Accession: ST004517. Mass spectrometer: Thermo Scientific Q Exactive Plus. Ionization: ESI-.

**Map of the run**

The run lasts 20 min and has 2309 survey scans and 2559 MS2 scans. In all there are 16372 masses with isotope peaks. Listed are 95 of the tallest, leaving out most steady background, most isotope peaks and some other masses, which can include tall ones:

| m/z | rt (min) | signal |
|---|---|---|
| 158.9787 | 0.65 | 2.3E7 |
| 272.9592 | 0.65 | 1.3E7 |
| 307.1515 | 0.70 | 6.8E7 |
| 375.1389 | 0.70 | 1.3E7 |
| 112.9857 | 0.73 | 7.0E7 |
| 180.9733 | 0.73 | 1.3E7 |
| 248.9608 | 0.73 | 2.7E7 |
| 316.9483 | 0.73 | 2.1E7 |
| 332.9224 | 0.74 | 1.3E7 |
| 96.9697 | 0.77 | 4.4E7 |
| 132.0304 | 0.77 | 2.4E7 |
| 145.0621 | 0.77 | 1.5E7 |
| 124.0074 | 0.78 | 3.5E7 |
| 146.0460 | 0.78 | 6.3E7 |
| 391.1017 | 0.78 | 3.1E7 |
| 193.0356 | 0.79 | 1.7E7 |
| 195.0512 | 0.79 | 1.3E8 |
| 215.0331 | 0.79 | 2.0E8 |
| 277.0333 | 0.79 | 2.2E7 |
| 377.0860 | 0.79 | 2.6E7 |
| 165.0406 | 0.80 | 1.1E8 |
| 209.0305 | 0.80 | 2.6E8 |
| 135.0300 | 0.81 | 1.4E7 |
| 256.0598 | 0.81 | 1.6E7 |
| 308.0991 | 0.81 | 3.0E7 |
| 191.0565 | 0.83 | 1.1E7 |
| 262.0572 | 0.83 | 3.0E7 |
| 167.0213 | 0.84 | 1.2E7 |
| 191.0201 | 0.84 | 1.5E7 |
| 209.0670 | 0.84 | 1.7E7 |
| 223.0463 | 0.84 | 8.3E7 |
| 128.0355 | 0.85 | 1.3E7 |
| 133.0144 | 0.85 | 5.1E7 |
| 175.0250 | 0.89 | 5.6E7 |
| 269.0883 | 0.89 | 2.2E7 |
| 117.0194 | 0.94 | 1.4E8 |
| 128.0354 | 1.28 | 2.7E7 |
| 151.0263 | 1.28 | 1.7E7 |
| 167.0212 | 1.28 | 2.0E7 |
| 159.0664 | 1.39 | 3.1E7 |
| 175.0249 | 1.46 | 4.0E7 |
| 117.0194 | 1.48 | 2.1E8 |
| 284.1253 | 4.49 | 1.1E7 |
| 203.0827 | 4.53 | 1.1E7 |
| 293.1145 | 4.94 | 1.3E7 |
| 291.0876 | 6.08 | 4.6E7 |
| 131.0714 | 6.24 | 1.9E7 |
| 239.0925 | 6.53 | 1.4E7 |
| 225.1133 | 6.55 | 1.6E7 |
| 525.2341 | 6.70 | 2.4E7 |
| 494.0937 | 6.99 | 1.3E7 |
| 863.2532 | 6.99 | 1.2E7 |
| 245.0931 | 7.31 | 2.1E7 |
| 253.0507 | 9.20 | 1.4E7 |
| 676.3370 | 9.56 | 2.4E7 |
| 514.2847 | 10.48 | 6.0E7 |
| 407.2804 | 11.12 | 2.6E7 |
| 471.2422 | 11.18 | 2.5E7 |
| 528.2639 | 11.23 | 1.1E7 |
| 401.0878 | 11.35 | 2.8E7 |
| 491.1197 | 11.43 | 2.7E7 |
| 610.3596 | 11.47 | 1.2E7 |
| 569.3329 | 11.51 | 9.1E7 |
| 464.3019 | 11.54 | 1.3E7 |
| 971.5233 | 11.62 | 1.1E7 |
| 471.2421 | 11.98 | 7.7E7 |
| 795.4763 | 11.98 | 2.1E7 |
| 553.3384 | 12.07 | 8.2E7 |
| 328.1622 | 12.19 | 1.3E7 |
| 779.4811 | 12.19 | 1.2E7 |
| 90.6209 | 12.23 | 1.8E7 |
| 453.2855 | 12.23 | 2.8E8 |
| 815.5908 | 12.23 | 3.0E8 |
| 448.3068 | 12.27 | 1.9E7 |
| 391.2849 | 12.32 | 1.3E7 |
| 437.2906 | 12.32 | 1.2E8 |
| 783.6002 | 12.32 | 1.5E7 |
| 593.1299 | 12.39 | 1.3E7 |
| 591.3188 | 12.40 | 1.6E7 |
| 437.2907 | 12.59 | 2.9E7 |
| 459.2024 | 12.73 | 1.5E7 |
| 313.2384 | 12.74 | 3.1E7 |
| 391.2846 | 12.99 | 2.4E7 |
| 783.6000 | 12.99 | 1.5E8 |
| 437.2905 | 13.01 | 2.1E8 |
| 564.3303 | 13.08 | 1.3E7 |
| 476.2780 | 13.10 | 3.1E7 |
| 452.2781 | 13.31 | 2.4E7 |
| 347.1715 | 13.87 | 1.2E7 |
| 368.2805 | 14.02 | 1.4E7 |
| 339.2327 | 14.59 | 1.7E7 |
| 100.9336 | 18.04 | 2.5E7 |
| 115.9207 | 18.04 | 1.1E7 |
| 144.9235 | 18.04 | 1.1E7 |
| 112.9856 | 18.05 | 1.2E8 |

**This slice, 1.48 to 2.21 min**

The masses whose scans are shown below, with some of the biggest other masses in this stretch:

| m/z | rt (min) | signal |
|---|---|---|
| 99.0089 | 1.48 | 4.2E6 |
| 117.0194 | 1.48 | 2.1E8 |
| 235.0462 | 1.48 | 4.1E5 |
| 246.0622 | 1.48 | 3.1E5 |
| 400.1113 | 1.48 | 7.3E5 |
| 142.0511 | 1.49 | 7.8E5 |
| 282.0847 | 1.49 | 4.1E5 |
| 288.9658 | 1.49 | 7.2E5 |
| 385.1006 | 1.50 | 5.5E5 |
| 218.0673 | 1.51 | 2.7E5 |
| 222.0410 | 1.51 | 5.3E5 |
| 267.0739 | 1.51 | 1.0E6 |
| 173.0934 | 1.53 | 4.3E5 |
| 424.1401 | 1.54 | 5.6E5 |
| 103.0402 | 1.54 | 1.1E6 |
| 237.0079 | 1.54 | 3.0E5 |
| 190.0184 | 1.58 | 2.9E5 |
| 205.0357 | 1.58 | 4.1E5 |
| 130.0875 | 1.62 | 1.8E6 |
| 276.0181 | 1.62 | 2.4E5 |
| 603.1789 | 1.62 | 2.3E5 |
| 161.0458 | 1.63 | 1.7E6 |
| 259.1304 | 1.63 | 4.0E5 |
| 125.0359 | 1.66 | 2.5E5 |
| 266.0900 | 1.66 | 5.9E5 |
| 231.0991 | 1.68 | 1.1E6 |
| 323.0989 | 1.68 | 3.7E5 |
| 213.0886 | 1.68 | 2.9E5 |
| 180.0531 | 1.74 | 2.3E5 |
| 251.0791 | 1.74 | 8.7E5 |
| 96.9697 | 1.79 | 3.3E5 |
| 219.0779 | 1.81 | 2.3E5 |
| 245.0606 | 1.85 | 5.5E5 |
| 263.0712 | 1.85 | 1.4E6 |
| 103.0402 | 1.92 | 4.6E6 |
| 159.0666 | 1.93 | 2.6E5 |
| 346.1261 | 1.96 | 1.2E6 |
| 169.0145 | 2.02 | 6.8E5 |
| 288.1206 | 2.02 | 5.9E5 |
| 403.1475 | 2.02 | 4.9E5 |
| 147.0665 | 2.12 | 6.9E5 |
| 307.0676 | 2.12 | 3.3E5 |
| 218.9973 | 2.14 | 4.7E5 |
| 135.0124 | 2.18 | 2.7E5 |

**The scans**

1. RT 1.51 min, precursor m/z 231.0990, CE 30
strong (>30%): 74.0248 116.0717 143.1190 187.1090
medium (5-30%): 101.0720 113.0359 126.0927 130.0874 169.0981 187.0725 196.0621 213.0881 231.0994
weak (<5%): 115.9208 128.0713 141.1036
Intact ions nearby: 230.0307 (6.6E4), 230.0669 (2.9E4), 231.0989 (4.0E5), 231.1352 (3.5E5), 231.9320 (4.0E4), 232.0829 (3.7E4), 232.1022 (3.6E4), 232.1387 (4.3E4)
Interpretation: [M-H]- of C9H16N2O5; probably Aspartyl-Valine, CC(C)C(NC(=O)C(N)CC(=O)O)C(=O)O or a near isomer. Estimated probability 0.71.
Peak formulas, by exact mass:
74.0248 C2H4NO2-
101.0720 C4H9N2O-
113.0359 C4H5N2O2-
116.0717 C5H10NO2-
126.0927 C7H12NO-
128.0713 C6H10NO2-
130.0874 C6H12NO2-
141.1036 C7H13N2O- (loss of C2H2O4)
143.1190 C7H15N2O- (loss of C2O4)
169.0981 C8H13N2O2- (loss of CH2O3)
187.0725 C7H11N2O4- (loss of C2H4O)
187.1090 C8H15N2O3- (loss of CO2)
196.0621 C9H10NO4- (loss of H2O + NH3)
213.0881 C9H13N2O4- (loss of H2O)
231.0994 C9H15N2O5- precursor

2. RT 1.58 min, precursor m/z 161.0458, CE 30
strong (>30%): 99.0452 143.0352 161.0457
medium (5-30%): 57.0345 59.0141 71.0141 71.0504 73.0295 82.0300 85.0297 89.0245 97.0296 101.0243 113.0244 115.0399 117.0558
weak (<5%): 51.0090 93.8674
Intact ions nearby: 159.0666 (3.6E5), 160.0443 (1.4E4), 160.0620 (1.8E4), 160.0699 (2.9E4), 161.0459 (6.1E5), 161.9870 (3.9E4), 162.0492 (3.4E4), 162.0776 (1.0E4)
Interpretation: The ion is C6H9O5-. Estimated probability 1.00.
Peak formulas, by exact mass:
57.0345 C3H5O-
59.0141 C2H3O2-
71.0141 C3H3O2- (loss of C3H6O3)
71.0504 C4H7O- (loss of C2H2O4)
73.0295 C3H5O2- (loss of C3H4O3)
85.0297 C4H5O2- (loss of C2H4O3)
89.0245 C3H5O3- (loss of C3H4O2)
97.0296 C5H5O2- (loss of CH2O2 + H2O)
99.0452 C5H7O2- (loss of CH2O3)
101.0243 C4H5O3- (loss of C2H4O2)
113.0244 C5H5O3- (loss of CH4O2)
115.0399 C5H7O3- (loss of CH2O2)
117.0558 C5H9O3- (loss of CO2)
143.0352 C6H7O4- (loss of H2O)
161.0457 C6H9O5- precursor

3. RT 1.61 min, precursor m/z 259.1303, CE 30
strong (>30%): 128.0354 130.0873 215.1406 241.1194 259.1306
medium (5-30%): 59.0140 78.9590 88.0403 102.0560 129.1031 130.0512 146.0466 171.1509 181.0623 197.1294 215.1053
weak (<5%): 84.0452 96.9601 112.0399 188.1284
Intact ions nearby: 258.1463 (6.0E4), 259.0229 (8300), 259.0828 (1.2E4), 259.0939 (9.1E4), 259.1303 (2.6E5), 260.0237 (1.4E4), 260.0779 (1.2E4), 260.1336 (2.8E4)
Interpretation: Tentatively Leu-Glu, CC(C)CC(N)C(=O)NC(CCC(=O)O)C(=O)O or a related isomer (C11H20N2O5, [M-H]-). Estimated probability 0.68. Likely class: Carboxylic acids and derivatives.
Ranked candidates for C11H20N2O5 [M-H]-:
Leu-Glu, CC(C)CC(N)C(=O)NC(CCC(=O)O)C(=O)O, p=10%
Isoleucylglutamate, CCC(C)C(N)C(=O)NC(CCC(=O)O)C(=O)O, p=7%
something else, p=83%
Peak formulas, by exact mass:
59.0140 C2H3O2-
84.0452 C4H6NO-
88.0403 C3H6NO2-
102.0560 C4H8NO2-
112.0399 C5H6NO2-
128.0354 C5H6NO3-
129.1031 C6H13N2O-
130.0512 C5H8NO3-
130.0873 C6H12NO2-
146.0466 C5H8NO4-
171.1509 C9H19N2O- (loss of C2O4)
181.0623 C8H9N2O3-
188.1284 C9H18NO3- (loss of C2HNO2)
197.1294 C10H17N2O2- (loss of CH2O3)
215.1406 C10H19N2O3- (loss of CO2)
241.1194 C11H17N2O4- (loss of H2O)
259.1306 C11H19N2O5- precursor

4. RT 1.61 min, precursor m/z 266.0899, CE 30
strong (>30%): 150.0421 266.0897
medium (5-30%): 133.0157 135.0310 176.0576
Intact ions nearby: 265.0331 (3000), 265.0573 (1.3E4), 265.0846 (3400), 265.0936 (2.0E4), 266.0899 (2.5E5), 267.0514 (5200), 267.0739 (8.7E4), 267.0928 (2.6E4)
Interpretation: The ion is C10H12N5O4-. Estimated probability 1.00. Likely class: Purine nucleosides.
Peak formulas, by exact mass:
135.0310 C5H3N4O-
150.0421 C5H4N5O-
176.0576 C7H6N5O- (loss of C3H6O3)
266.0897 C10H12N5O4- precursor

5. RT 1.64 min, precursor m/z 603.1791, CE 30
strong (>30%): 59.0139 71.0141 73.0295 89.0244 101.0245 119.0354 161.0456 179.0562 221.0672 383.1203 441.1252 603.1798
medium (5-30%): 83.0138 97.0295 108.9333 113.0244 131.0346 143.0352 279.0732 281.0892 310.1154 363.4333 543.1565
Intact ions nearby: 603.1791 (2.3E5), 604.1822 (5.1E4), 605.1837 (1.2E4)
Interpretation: Tentative composition C22H35O19-. Estimated probability 0.87.
Peak formulas, by exact mass:
59.0139 C2H3O2-
71.0141 C3H3O2-
73.0295 C3H5O2-
83.0138 C4H3O2-
89.0244 C3H5O3-
97.0295 C5H5O2-
101.0245 C4H5O3-
113.0244 C5H5O3-
119.0354 C4H7O4-
131.0346 C5H7O4-
143.0352 C6H7O4-
161.0456 C6H9O5-
179.0562 C6H11O6-
221.0672 C8H13O7-
383.1203 C14H23O12-
441.1252 C16H25O14-
543.1565 C20H31O17- (loss of C2H4O2)
603.1798 C22H35O19- precursor

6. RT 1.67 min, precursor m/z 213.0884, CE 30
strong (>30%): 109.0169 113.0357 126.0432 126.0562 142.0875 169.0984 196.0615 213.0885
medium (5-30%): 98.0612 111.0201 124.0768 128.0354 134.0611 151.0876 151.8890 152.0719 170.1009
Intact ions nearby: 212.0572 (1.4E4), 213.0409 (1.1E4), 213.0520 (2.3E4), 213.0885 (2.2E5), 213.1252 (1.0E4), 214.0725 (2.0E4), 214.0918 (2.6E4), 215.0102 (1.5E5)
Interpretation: Likely formula C9H14N2O4 ([M-H]-, ion C9H13N2O4-). Estimated probability 0.86.
Ranked candidates for C9H14N2O4 [M-H]-:
CC(C)C(C(=O)O)N1C(=O)CC(N)C1=O (in silico), p=11%
Cairomycin A, CC(C)C1NC(=O)C(CC(=O)O)NC1=O, p=9%
CC(C)C(NC(=O)C=CC(N)=O)C(=O)O (in silico), p=4%
something else, p=76%
Peak formulas, by exact mass:
98.0612 C5H8NO-
109.0169 C5H3NO2-•
113.0357 C4H5N2O2-
124.0768 C7H10NO- (loss of C2H3NO3)
126.0432 C5H6N2O2-•
126.0562 C6H8NO2- (loss of C3H5NO2)
128.0354 C5H6NO3- (loss of C4H7NO)
134.0611 C8H8NO- (loss of CH5NO3)
142.0875 C7H12NO2- (loss of C2HNO2)
151.0876 C8H11N2O- (loss of CH2O3)
152.0719 C8H10NO2- (loss of CH3NO2)
169.0984 C8H13N2O2- (loss of CO2)
196.0615 C9H10NO4- (loss of NH3)
213.0885 C9H13N2O4- precursor

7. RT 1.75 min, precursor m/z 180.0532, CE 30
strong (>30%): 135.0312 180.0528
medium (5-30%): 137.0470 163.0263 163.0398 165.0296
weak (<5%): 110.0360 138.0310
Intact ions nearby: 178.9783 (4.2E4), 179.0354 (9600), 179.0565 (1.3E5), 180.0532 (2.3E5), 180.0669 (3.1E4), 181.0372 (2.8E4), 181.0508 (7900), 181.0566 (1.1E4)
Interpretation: Likely formula C6H7N5O2 ([M-H]-, ion C6H6N5O2-). Estimated probability 0.99. Likely class: Imidazopyrimidines.
Ranked candidates for C6H7N5O2 [M-H]-:
2-imino-7-methyl-3H-purine-6,8-diol, Cn1c(=O)[nH]c2[nH]c(N)nc(=O)c21, p=22%
2-amino-9-methyl-1,7-dihydropurine-6,8-dione, Cn1c(=O)[nH]c2c(=O)[nH]c(N)nc21, p=19%
2-amino-3-methyl-7,9-dihydropurine-6,8-dione, Cn1c(N)nc(=O)c2[nH]c(=O)[nH]c21, p=8%
Cn1c(=O)[nH]c2c(N)[nH]c(=O)nc21, p=8%
2-amino-4a,5,7,8-tetrahydropteridine-4,6-dione, NC1=NC(=O)C2NC(=O)CNC2=N1, p=4%
something else, p=39%
Peak formulas, by exact mass:
110.0360 C4H4N3O- (loss of C2H2N2O)
135.0312 C5H3N4O- (loss of CH3NO)
137.0470 C5H5N4O- (loss of HNCO)
138.0310 C5H4N3O2- (loss of CH2N2)
180.0528 C6H6N5O2- precursor

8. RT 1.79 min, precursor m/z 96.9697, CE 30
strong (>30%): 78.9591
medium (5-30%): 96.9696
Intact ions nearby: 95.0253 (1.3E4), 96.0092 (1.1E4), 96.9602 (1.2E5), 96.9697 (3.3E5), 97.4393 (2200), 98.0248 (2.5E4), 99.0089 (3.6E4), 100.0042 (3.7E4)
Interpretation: Tentative composition CH2ClO3-. A better scan would help confirm this. Estimated probability 0.87.
Ranked candidates for CH3ClO3 [M-H]-:
chloromethanetriol, OC(O)(O)Cl, p=21%
something else, p=79%
Peak formulas, by exact mass:
78.9591 CClO2- (loss of H2O)
96.9696 CH2ClO3- precursor

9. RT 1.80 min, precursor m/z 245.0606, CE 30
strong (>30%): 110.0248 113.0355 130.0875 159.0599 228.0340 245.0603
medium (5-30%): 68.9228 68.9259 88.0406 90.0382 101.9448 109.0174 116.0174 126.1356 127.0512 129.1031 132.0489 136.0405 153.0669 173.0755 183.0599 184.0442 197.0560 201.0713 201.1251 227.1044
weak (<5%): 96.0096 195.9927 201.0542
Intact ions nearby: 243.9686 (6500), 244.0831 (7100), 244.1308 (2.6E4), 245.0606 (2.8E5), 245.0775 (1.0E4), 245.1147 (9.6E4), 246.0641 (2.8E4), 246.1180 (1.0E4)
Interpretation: The ion is C9H13N2O4S-. Estimated probability 0.91.
Peak formulas, by exact mass:
88.0406 C3H6NO2-
90.0382 C3H8NS-
96.0096 C4H2NO2-
110.0248 C5H4NO2-
113.0355 C4H5N2O2-
116.0174 C4H6NOS-
127.0512 C5H7N2O2-
129.1031 C6H13N2O-
130.0875 C6H12NO2-
132.0489 C5H10NOS-
136.0405 C7H6NO2-
153.0669 C7H9N2O2- (loss of C2H4O2S)
159.0599 C6H11N2OS- (loss of C3H2O3)
173.0755 C7H13N2OS- (loss of C2O3)
183.0599 C8H11N2OS- (loss of CH2O3)
184.0442 C8H10NO2S- (loss of CH3NO2)
197.0560 C8H9N2O4- (loss of CH4S)
228.0340 C9H10NO4S- (loss of NH3)
245.0603 C9H13N2O4S- precursor

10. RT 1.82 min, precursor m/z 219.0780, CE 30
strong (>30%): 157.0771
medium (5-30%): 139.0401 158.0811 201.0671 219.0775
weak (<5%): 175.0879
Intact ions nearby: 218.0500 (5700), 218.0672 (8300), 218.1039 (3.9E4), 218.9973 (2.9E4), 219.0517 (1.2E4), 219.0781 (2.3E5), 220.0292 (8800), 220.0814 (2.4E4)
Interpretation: Likely formula C11H12N2O3 ([M-H]-, ion C11H11N2O3-). Estimated probability 0.98.
Ranked candidates for C11H12N2O3 [M-H]-:
O=C(O)C1CC2(O)c3ccccc3NC2N1, p=30%
Oxindolylalanine, NC(CC1C(=O)Nc2ccccc21)C(=O)O, p=20%
O=C(O)C1CC2c3ccccc3NOC2N1, p=6%
something else, p=44%
Peak formulas, by exact mass:
139.0401 C7H7O3- (loss of C4H4N2)
157.0771 C10H9N2- (loss of CH2O3)
175.0879 C10H11N2O- (loss of CO2)
201.0671 C11H9N2O2- (loss of H2O)
219.0775 C11H11N2O3- precursor

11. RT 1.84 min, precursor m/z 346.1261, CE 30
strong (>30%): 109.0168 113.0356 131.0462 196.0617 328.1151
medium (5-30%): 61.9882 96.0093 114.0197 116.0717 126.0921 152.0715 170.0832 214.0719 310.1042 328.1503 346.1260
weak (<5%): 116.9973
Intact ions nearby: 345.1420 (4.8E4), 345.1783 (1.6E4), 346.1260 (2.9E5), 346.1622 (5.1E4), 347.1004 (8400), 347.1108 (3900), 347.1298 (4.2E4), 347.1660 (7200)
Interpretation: Tentatively Asp-Asp-Val, CC(C)C(NC(=O)C(CC(=O)O)NC(=O)C(N)CC(=O)O)C(=O)O or a related isomer (C13H21N3O8, [M-H]-). Estimated probability 0.52.
Ranked candidates for C13H21N3O8 [M-H]-:
Asp-Asp-Val, CC(C)C(NC(=O)C(CC(=O)O)NC(=O)C(N)CC(=O)O)C(=O)O, p=43%
something else, p=57%
Peak formulas, by exact mass:
96.0093 C4H2NO2-
109.0168 C5H3NO2-•
113.0356 C4H5N2O2-
114.0197 C4H4NO3-
116.0717 C5H10NO2-
126.0921 C7H12NO-
131.0462 C4H7N2O3-
152.0715 C8H10NO2-
196.0617 C9H10NO4-
214.0719 C9H12NO5-
310.1042 C13H16N3O6- (loss of 2 H2O)
328.1151 C13H18N3O7- (loss of H2O)
346.1260 C13H20N3O8- precursor

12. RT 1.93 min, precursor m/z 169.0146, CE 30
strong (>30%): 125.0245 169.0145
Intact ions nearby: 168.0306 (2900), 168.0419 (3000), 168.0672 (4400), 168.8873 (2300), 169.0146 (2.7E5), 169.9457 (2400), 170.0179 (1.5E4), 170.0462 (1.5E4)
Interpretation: Likely formula C7H6O5 ([M-H]-, ion C7H5O5-). Estimated probability 0.95.
Ranked candidates for C7H6O5 [M-H]-:
Phloroglucinol carboxylic acid, O=C(O)c1c(O)cc(O)cc1O, p=41%
Gallic acid, O=C(O)c1cc(O)c(O)c(O)c1, p=12%
something else, p=47%
Peak formulas, by exact mass:
125.0245 C6H5O3- (loss of CO2)
169.0145 C7H5O5- precursor

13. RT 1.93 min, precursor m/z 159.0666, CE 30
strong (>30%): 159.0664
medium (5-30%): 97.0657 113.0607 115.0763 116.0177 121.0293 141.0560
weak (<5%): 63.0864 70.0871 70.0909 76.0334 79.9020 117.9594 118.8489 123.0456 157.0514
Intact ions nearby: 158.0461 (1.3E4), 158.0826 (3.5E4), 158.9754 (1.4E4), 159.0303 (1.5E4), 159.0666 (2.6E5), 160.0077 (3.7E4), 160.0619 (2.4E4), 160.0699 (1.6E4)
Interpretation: The ion is C7H11O4-.

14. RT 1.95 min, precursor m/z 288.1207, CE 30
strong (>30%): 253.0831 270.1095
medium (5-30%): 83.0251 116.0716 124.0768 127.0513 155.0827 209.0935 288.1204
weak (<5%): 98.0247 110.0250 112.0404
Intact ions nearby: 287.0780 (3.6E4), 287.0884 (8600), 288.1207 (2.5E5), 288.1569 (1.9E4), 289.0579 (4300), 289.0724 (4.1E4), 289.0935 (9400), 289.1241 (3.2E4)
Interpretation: Tentatively Asp-Gly-Val, CC(C)C(NC(=O)CNC(=O)C(N)CC(=O)O)C(=O)O or a related isomer (C11H19N3O6, [M-H]-). Estimated probability 0.66. Likely class: Polypeptides.
Peak formulas, by exact mass:
83.0251 C3H3N2O-
98.0247 C4H4NO2-
110.0250 C5H4NO2-
112.0404 C5H6NO2-
116.0716 C5H10NO2-
124.0768 C7H10NO-
127.0513 C5H7N2O2-
155.0827 C7H11N2O2-
209.0935 C10H13N2O3- (loss of CH5NO3)
253.0831 C11H13N2O5- (loss of H2O + NH3)
270.1095 C11H16N3O5- (loss of H2O)
288.1204 C11H18N3O6- precursor

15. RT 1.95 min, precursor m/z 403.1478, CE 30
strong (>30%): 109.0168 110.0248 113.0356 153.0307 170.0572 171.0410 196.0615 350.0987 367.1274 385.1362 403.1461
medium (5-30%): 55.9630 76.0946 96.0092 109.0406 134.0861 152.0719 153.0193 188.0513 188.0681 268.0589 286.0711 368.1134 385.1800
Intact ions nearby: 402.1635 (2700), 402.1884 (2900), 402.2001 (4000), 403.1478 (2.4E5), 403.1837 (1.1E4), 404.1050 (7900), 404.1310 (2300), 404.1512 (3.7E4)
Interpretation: Losses from the precursor: H2O to 385.1362. Ranked ion formulas (unconfirmed): C15H23N4O9- 0.40. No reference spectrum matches.

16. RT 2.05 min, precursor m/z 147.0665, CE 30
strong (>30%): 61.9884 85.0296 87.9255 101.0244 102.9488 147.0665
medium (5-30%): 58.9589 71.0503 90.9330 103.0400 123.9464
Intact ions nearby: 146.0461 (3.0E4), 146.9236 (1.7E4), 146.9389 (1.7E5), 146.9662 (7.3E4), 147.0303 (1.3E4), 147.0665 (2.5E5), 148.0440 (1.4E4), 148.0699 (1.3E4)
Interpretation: The ion is C6H11O4-. A better scan would help confirm this. Some main peaks are unassigned, so the spectrum may be mixed. The spectrum may be mixed.

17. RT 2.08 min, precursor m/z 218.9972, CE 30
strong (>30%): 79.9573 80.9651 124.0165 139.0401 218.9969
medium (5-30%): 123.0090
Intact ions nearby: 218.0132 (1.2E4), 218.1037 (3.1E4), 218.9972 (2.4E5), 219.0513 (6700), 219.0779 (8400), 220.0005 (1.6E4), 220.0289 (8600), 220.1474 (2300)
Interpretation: Likely formula C7H8O6S ([M-H]-, ion C7H7O6S-). Estimated probability 0.97. Likely class: Organic sulfuric acids and derivatives.
Ranked candidates for C7H8O6S [M-H]-:
COc1cc(OS(=O)(=O)O)ccc1O (in silico), p=13%
(4-hydroxy-2-methoxyphenyl) hydrogen sulfate, COc1cc(O)ccc1OS(=O)(=O)O, p=9%
2-methylpyrogallol sulfate, COc1c(O)cccc1OS(=O)(=O)O, p=6%
something else, p=72%
Peak formulas, by exact mass:
80.9651 HO3S-
124.0165 C6H4O3-•
139.0401 C7H7O3- (loss of SO3)
218.9969 C7H7O6S- precursor

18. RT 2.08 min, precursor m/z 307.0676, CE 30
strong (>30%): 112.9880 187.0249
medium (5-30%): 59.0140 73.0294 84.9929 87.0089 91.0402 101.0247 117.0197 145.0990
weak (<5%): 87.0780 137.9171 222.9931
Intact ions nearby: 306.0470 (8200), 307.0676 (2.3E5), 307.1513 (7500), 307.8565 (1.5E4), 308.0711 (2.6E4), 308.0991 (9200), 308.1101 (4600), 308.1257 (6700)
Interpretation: The ion is C11H15O10-. Estimated probability 0.95.
Peak formulas, by exact mass:
59.0140 C2H3O2-
73.0294 C3H5O2-
84.9929 C3HO3-
87.0089 C3H3O3-
91.0402 C3H7O3-
101.0247 C4H5O3-
112.9880 C4HO4-
117.0197 C4H5O4-
187.0249 C7H7O6-

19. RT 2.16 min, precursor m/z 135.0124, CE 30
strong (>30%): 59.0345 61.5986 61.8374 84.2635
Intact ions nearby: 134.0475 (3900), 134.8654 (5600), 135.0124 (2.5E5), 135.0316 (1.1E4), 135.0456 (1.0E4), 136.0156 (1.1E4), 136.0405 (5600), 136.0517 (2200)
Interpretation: Tentative composition C4H7O3S-. May be an in-source fragment. Some main peaks are unassigned, so the spectrum may be mixed.

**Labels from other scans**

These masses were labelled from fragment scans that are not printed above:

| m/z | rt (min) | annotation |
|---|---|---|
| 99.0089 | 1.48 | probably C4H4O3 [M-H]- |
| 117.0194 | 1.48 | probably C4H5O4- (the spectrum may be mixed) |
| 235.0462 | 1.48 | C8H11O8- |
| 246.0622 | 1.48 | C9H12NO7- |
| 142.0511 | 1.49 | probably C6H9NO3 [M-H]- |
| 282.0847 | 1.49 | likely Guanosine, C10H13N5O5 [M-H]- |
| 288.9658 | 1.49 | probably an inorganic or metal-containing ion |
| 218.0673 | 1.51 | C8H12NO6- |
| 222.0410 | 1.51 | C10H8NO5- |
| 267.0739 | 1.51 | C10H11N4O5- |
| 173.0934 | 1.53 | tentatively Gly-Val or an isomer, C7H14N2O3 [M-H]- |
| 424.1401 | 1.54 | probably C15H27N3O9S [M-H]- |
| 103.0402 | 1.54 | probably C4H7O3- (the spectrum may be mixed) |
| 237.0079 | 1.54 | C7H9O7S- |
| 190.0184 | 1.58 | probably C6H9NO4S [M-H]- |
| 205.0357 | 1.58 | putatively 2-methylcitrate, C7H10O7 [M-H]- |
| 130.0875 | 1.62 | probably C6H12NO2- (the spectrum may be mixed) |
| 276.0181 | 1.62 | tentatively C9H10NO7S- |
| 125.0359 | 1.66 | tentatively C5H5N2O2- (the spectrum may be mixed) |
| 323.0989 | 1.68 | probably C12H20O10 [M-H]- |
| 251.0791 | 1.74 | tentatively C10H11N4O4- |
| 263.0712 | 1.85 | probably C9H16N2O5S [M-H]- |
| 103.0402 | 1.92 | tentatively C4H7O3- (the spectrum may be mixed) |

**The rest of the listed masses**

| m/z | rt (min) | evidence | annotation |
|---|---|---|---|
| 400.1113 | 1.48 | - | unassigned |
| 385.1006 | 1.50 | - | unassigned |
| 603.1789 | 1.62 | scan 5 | tentatively C22H35O19- |
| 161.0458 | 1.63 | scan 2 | C6H9O5- |
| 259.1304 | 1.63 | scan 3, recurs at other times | tentatively Leu-Glu or an isomer, C11H20N2O5 [M-H]- (perhaps background, or a peak's tail) |
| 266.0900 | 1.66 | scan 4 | C10H12N5O4- |
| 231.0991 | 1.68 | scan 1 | likely Aspartyl-Valine or an isomer, C9H16N2O5 [M-H]- |
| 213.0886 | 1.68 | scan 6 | probably C9H14N2O4 [M-H]- |
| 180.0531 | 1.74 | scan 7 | probably C6H7N5O2 [M-H]- |
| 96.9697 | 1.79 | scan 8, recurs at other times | tentatively CH2ClO3- (perhaps background, or a peak's tail) |
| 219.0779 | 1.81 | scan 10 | probably C11H12N2O3 [M-H]- |
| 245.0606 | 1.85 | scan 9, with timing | probably [M-H-H2O]- of the molecule that gives 263.0712 (C9H16N2O5S) |
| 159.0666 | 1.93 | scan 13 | probably C7H11O4- |
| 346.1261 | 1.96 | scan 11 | tentatively Asp-Asp-Val or an isomer, C13H21N3O8 [M-H]- |
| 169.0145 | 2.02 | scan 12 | probably C7H6O5 [M-H]- |
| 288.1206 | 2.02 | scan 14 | tentatively Asp-Gly-Val or an isomer, C11H19N3O6 [M-H]- |
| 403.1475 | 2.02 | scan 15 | unassigned |
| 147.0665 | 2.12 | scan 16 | probably C6H11O4- (the spectrum may be mixed) |
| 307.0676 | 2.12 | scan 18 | C11H15O10- |
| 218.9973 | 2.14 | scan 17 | probably C7H8O6S [M-H]- |
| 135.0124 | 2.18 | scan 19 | tentatively C4H7O3S- (the spectrum may be mixed) |

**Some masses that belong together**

- At 1.85 min, 2 masses probably come from one molecule, C9H16N2O5S: 263.0712 [M-H]- and 245.0606 [M-H-H2O]-.